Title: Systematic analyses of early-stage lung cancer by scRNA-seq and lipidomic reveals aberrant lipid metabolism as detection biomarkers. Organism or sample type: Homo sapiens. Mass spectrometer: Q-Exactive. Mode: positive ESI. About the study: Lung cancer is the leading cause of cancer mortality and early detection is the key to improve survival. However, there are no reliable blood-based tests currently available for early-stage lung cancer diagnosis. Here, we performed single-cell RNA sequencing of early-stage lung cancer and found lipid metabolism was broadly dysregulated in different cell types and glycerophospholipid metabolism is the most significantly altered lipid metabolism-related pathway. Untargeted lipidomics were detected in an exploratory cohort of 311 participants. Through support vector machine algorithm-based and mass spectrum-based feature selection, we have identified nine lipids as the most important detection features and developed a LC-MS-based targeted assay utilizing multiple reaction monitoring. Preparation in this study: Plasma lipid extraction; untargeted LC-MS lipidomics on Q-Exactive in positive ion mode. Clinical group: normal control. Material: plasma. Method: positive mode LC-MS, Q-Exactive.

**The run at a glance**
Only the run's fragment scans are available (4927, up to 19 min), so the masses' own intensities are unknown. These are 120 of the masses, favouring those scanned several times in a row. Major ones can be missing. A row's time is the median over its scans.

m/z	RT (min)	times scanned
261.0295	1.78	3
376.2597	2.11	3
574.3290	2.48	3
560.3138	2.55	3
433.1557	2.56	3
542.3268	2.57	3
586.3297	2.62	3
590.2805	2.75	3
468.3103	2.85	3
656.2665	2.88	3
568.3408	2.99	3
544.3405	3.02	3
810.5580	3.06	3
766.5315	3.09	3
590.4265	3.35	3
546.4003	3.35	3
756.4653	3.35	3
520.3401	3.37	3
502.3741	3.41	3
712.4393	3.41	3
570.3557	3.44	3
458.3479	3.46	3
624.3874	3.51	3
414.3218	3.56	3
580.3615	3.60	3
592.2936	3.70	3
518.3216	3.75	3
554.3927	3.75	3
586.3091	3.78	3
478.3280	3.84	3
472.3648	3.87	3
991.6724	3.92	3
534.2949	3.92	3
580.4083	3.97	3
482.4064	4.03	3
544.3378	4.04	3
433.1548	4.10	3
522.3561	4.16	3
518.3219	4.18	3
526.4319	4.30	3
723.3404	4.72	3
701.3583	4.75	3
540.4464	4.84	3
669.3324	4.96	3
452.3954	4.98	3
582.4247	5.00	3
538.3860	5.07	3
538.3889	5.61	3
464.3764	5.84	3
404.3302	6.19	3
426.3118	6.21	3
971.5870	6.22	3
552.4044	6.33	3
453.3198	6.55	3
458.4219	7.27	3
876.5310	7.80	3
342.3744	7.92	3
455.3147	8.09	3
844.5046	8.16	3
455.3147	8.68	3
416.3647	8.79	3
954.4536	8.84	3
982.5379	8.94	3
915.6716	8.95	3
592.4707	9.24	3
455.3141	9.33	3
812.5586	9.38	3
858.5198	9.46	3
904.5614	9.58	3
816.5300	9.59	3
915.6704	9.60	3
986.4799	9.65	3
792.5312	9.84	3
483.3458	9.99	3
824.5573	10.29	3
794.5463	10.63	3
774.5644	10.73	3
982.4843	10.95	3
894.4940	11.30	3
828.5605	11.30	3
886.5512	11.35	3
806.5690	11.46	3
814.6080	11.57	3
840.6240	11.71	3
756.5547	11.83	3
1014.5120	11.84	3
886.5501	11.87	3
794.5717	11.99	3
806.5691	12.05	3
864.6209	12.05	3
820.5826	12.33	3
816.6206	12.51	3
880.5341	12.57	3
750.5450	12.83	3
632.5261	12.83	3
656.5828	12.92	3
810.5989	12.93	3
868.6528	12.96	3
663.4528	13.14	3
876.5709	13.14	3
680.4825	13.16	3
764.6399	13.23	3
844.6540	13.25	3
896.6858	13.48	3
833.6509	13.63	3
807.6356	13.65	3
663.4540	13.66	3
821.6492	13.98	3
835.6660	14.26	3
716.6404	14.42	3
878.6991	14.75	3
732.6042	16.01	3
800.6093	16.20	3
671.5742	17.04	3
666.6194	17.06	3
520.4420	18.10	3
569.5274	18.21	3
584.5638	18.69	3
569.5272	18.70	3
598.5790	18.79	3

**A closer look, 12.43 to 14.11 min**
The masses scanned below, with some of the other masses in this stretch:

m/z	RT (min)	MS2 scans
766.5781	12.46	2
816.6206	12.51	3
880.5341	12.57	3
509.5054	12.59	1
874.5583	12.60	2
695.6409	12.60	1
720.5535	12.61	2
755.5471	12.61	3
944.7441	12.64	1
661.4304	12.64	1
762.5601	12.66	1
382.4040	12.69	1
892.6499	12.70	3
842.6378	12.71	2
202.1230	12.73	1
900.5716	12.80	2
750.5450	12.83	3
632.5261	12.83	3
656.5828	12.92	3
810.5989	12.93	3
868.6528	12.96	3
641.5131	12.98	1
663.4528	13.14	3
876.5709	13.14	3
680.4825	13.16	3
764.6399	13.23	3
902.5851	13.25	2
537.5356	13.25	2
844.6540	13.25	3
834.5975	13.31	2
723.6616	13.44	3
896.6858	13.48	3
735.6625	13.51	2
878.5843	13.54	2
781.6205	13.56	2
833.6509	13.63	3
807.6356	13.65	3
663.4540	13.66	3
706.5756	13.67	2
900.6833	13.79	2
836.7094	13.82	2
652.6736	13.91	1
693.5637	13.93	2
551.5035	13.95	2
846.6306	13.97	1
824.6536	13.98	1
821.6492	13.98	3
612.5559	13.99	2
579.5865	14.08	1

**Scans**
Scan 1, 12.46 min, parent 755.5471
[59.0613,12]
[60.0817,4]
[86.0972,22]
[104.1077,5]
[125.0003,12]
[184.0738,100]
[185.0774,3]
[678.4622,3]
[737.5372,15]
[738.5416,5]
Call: Losses from the precursor: H2O to 737.5372. Fragments with one fitting formula: 104.1077 C5H14NO+, 86.0972 C5H12N+, 59.0613 C2H7N2+. No confident formula. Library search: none.

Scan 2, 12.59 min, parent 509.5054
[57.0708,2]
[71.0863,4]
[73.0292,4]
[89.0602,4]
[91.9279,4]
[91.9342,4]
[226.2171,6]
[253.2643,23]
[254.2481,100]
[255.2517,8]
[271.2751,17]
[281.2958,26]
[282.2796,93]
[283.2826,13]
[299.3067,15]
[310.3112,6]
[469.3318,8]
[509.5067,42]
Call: [M+H]+ of C32H64N2O2; probably N-[2-(tetradecanoylamino)ethyl]hexadecanamide, CCCCCCCCCCCCCCCC(=O)NCCNC(=O)CCCCCCCCCCCCC or a near isomer.
Fragment ions:
  71.0863: C5H11+
  226.2171: C14H28NO+
  253.2643: C16H33N2+
  254.2481: C16H32NO+
  271.2751: C16H35N2O+
  281.2958: C18H37N2+
  282.2796: C18H36NO+
  299.3067: C18H39N2O+
  310.3112: C20H40NO+
  509.5067: C32H65N2O2+ (precursor)

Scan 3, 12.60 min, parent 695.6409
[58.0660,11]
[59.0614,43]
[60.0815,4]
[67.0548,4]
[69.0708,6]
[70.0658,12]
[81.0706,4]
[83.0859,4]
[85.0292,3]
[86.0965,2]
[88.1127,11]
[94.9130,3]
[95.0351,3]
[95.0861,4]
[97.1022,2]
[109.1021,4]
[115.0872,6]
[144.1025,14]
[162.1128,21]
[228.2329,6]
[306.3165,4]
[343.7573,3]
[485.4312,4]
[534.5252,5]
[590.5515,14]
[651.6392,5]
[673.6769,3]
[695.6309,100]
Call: Fragments with one fitting formula: 115.0872 C5H11N2O+, 109.1021 C8H13+, 97.1022 C7H13+, 95.0861 C7H11+, 95.0351 C3H3N4+, 88.1127 C5H14N+, 86.0965 C5H12N+, 85.0292 C4H5O2+, 83.0859 C6H11+, 81.0706 C6H9+, 70.0658 C4H8N+, 69.0708 C5H9+, 67.0548 C5H7+, 60.0815 C3H10N+, 59.0614 C2H7N2+, 58.0660 C3H8N+. Possible markers: 70.0658 (proline immonium). No confident formula. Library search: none.

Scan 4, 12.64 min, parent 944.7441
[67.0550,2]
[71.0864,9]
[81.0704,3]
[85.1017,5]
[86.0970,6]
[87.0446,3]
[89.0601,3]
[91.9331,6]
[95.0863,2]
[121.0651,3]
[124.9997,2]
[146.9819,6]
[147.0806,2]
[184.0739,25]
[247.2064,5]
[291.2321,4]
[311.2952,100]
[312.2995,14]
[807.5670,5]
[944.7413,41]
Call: Fragments with one fitting formula: 86.0970 C5H12N+, 71.0864 C5H11+. No confident formula. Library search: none.

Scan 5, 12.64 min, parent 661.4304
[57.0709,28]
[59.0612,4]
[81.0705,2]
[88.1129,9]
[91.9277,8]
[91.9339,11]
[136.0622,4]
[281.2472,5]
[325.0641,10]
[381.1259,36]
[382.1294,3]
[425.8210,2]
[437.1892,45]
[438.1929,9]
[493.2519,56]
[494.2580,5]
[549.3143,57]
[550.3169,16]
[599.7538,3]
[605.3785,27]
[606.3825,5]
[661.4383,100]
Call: Fragments with one fitting formula: 88.1129 C5H14N+, 59.0612 C2H7N2+, 57.0709 C4H9+. No confident formula. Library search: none.

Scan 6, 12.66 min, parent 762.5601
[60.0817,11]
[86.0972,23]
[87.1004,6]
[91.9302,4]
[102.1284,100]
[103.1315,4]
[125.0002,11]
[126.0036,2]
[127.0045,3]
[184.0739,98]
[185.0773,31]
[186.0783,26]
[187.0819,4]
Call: Tentative composition C41H81NO9P+. A better scan would help confirm this.
Fragment ions:
  60.0817: C3H10N+
  86.0972: C5H12N+
  102.1284: C6H16N+
  125.0002: C2H6O4P+
  184.0739: C5H15NO4P+

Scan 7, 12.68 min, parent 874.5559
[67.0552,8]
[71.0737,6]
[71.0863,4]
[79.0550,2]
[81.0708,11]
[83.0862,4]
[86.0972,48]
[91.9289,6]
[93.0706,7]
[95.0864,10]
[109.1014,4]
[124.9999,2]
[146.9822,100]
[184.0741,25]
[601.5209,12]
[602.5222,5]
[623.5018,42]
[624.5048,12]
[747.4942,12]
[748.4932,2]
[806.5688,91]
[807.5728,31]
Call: Fragments with one fitting formula: 95.0864 C7H11+, 93.0706 C7H9+, 86.0972 C5H12N+, 81.0708 C6H9+, 67.0552 C5H7+. No confident formula. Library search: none.

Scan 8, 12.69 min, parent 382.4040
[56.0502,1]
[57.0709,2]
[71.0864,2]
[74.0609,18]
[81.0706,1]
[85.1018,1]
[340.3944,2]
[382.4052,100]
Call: [M+H]+ of C25H51NO; a weak lead is N-docosyl-N-methylacetamide, CCCCCCCCCCCCCCCCCCCCCCN(C)C(C)=O or something close to it. Likely class: Carboxylic acids and derivatives.
Fragment ions:
  56.0502: C3H6N+
  57.0709: C4H9+
  71.0864: C5H11+
  74.0609: C3H8NO+
  85.1018: C6H13+
  340.3944: C23H50N+
  382.4052: C25H52NO+ (precursor)

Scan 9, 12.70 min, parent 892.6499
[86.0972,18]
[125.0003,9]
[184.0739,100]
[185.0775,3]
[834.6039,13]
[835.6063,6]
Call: Tentative composition C51H91NO9P+.
Fragment ions:
  86.0972: C5H12N+
  125.0003: C2H6O4P+
  184.0739: C5H15NO4P+
  834.6039: C48H85NO8P+

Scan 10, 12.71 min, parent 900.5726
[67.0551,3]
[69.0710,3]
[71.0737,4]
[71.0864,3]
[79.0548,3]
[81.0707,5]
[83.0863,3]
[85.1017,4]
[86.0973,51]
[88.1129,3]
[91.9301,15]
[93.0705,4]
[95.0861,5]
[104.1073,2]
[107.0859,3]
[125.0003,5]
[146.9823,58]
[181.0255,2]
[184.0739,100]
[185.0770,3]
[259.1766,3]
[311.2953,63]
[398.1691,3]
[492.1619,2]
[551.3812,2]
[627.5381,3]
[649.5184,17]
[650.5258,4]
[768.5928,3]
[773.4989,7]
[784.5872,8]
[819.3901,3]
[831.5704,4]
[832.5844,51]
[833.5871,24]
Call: Tentative composition C49H84NNaO10P+. This ion alone may not settle the call.
Fragment ions:
  81.0707: C6H9+
  85.1017: C6H13+
  86.0973: C5H12N+
  95.0861: C7H11+
  146.9823: C2H5NaO4P+
  311.2953: C20H39O2+

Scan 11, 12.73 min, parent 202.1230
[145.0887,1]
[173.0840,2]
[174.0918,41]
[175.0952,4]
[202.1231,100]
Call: [M+H]+ of C13H15NO; best candidate, uncertain: 6-ethoxy-2,4-dimethylquinoline, CCOc1ccc2nc(C)cc(C)c2c1.
Chance of each structure for C13H15NO [M+H]+:
  6-ethoxy-2,4-dimethylquinoline, CCOc1ccc2nc(C)cc(C)c2c1 66%
  something else 34%
Fragment ions:
  174.0918: C11H12NO+
  202.1231: C13H16NO+ (precursor)

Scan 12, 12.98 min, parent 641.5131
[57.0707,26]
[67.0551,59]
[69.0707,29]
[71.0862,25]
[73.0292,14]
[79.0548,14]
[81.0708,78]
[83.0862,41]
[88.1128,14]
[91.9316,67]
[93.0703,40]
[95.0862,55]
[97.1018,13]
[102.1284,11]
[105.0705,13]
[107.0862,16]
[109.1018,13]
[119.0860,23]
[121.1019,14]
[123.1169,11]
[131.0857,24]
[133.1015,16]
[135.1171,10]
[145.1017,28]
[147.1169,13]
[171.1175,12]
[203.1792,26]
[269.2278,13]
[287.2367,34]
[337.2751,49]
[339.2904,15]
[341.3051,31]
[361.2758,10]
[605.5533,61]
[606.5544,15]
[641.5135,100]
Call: C41H69O5+; most likely C41H68O5 as [M+H]+. No structure assigned. Likely class: Glycerolipids.
Fragment ions:
  57.0707: C4H9+
  67.0551: C5H7+
  69.0707: C5H9+
  71.0862: C5H11+
  73.0292: C3H5O2+
  79.0548: C6H7+
  81.0708: C6H9+
  83.0862: C6H11+
  93.0703: C7H9+
  95.0862: C7H11+
  97.1018: C7H13+
  105.0705: C8H9+
  107.0862: C8H11+
  109.1018: C8H13+
  119.0860: C9H11+
  121.1019: C9H13+
  123.1169: C9H15+
  131.0857: C10H11+
  133.1015: C10H13+
  135.1171: C10H15+
  145.1017: C11H13+
  147.1169: C11H15+
  171.1175: C13H15+
  203.1792: C15H23+
  269.2278: C20H29+
  287.2367: C20H31O+
  337.2751: C21H37O3+
  339.2904: C21H39O3+
  341.3051: C21H41O3+
  361.2758: C23H37O3+
  641.5135: C41H69O5+ (precursor)

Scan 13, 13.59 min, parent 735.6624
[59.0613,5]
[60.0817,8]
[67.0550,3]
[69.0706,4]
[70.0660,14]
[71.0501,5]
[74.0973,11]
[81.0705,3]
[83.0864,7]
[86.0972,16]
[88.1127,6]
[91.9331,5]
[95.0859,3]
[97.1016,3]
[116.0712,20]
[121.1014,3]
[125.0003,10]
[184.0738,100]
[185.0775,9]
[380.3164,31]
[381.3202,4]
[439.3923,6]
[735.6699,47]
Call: Fragments with one fitting formula: 116.0712 C5H10NO2+, 88.1127 C5H14N+, 86.0972 C5H12N+, 83.0864 C6H11+, 74.0973 C4H12N+, 70.0660 C4H8N+, 60.0817 C3H10N+. No confident formula. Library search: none.

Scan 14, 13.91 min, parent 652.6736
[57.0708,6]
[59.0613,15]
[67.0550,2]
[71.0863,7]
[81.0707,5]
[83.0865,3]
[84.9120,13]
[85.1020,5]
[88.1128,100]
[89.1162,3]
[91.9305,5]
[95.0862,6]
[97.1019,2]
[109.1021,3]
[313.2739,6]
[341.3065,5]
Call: Fragments with one fitting formula: 95.0862 C7H11+, 88.1128 C5H14N+, 71.0863 C5H11+, 59.0613 C2H7N2+, 57.0708 C4H9+. Candidate ion formulas, none certain: C46H86N+, score 0.09. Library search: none.

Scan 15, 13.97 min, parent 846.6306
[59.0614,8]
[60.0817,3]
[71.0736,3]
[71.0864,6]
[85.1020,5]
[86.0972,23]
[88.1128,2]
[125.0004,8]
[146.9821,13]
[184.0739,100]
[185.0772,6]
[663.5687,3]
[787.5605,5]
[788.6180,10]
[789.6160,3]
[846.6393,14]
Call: Tentative composition C48H90NNaO7P+. Likely class: Glycerophospholipids. This ion alone may not settle the call.
Fragment ions:
  71.0864: C5H11+
  85.1020: C6H13+
  86.0972: C5H12N+
  146.9821: C2H5NaO4P+
  787.5605: C45H81NaO7P+
  846.6393: C48H90NNaO7P+ (precursor)

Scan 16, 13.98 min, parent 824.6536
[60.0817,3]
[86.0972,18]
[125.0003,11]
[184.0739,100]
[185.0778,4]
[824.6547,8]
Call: Lipid: PC O-40:4 (C48H90NO7P, [M+H]+). Sum composition; the individual chains are not resolved.
Fragment ions:
  86.0972: C5H12N+
  125.0003: C2H6O4P+
  184.0739: C5H15NO4P+
  824.6547: C48H91NO7P+ (precursor)

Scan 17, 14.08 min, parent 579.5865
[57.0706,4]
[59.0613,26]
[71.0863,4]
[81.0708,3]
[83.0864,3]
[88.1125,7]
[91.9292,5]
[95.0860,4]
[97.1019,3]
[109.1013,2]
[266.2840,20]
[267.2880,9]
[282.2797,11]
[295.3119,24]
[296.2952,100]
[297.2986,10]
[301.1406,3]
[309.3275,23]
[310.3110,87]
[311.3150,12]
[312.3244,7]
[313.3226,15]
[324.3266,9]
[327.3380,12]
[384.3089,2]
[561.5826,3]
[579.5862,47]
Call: [M+H]+ of C37H74N2O2; probably N-[2-(heptadecanoylamino)ethyl]octadecanamide, CCCCCCCCCCCCCCCCCC(=O)NCCNC(=O)CCCCCCCCCCCCCCCC or a near isomer. Likely class: Fatty Acyls.
Fragment ions:
  59.0613: C2H7N2+
  88.1125: C5H14N+
  266.2840: C18H36N+
  282.2797: C18H36NO+
  295.3119: C19H39N2+
  296.2952: C19H38NO+
  309.3275: C20H41N2+
  310.3110: C20H40NO+
  313.3226: C19H41N2O+
  324.3266: C21H42NO+
  327.3380: C20H43N2O+
  579.5862: C37H75N2O2+ (precursor)

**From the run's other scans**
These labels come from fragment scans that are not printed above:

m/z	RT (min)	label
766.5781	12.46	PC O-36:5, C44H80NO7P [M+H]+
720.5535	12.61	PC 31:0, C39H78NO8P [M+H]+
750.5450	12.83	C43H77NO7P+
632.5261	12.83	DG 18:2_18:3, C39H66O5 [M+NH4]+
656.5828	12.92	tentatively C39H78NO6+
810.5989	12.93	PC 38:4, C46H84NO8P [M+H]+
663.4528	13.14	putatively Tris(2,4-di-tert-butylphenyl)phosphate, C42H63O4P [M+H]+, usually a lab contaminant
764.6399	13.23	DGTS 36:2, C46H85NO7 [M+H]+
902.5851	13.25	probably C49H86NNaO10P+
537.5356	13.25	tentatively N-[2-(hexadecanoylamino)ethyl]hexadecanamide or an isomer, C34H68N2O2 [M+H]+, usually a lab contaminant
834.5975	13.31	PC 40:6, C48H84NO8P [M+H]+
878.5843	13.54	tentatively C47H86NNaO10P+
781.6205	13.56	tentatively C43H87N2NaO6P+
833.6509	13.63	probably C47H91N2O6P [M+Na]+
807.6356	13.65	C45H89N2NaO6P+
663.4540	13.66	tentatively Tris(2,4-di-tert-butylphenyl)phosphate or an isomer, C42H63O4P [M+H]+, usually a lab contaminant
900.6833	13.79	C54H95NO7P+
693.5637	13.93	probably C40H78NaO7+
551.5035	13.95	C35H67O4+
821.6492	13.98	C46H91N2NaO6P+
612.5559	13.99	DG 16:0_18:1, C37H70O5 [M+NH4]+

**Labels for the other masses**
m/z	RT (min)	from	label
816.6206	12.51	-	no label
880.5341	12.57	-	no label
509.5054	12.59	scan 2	likely N-[2-(tetradecanoylamino)ethyl]hexadecanamide or an isomer, C32H64N2O2 [M+H]+, usually a lab contaminant
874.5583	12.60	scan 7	no label
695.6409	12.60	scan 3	no label
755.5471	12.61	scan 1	no label
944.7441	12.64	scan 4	no label
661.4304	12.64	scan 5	no label
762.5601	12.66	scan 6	tentatively C41H81NO9P+
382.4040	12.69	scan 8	tentatively N-docosyl-N-methylacetamide or an isomer, C25H51NO [M+H]+
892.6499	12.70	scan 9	tentatively C51H91NO9P+
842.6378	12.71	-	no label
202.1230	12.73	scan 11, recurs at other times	tentatively 6-ethoxy-2,4-dimethylquinoline, C13H15NO [M+H]+ (perhaps background, or a peak's tail)
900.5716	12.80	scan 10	tentatively C49H84NNaO10P+
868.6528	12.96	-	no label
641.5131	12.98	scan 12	probably C41H68O5 [M+H]+
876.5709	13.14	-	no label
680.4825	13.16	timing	probably [M+NH4]+ of the molecule that gives 663.4528 (putatively Tris(2,4-di-tert-butylphenyl)phosphate), usually a lab contaminant
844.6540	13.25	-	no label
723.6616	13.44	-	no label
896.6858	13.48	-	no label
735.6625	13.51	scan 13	no label
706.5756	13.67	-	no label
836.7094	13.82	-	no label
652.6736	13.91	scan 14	no label
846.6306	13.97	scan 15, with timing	probably [M+Na]+ of the molecule that gives 824.6536 (PC O-40:4)
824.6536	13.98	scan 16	PC O-40:4, C48H90NO7P [M+H]+
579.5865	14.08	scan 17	likely N-[2-(heptadecanoylamino)ethyl]octadecanamide or an isomer, C37H74N2O2 [M+H]+, usually a lab contaminant

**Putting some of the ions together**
- At 13.14 min, 2 masses probably come from one molecule, putatively Tris(2,4-di-tert-butylphenyl)phosphate (C42H63O4P), usually a lab contaminant: 663.4528 [M+H]+ and 680.4825 [M+NH4]+.
- At 13.98 min, 2 masses probably come from one molecule, PC O-40:4 (C48H90NO7P): 824.6536 [M+H]+ and 846.6306 [M+Na]+.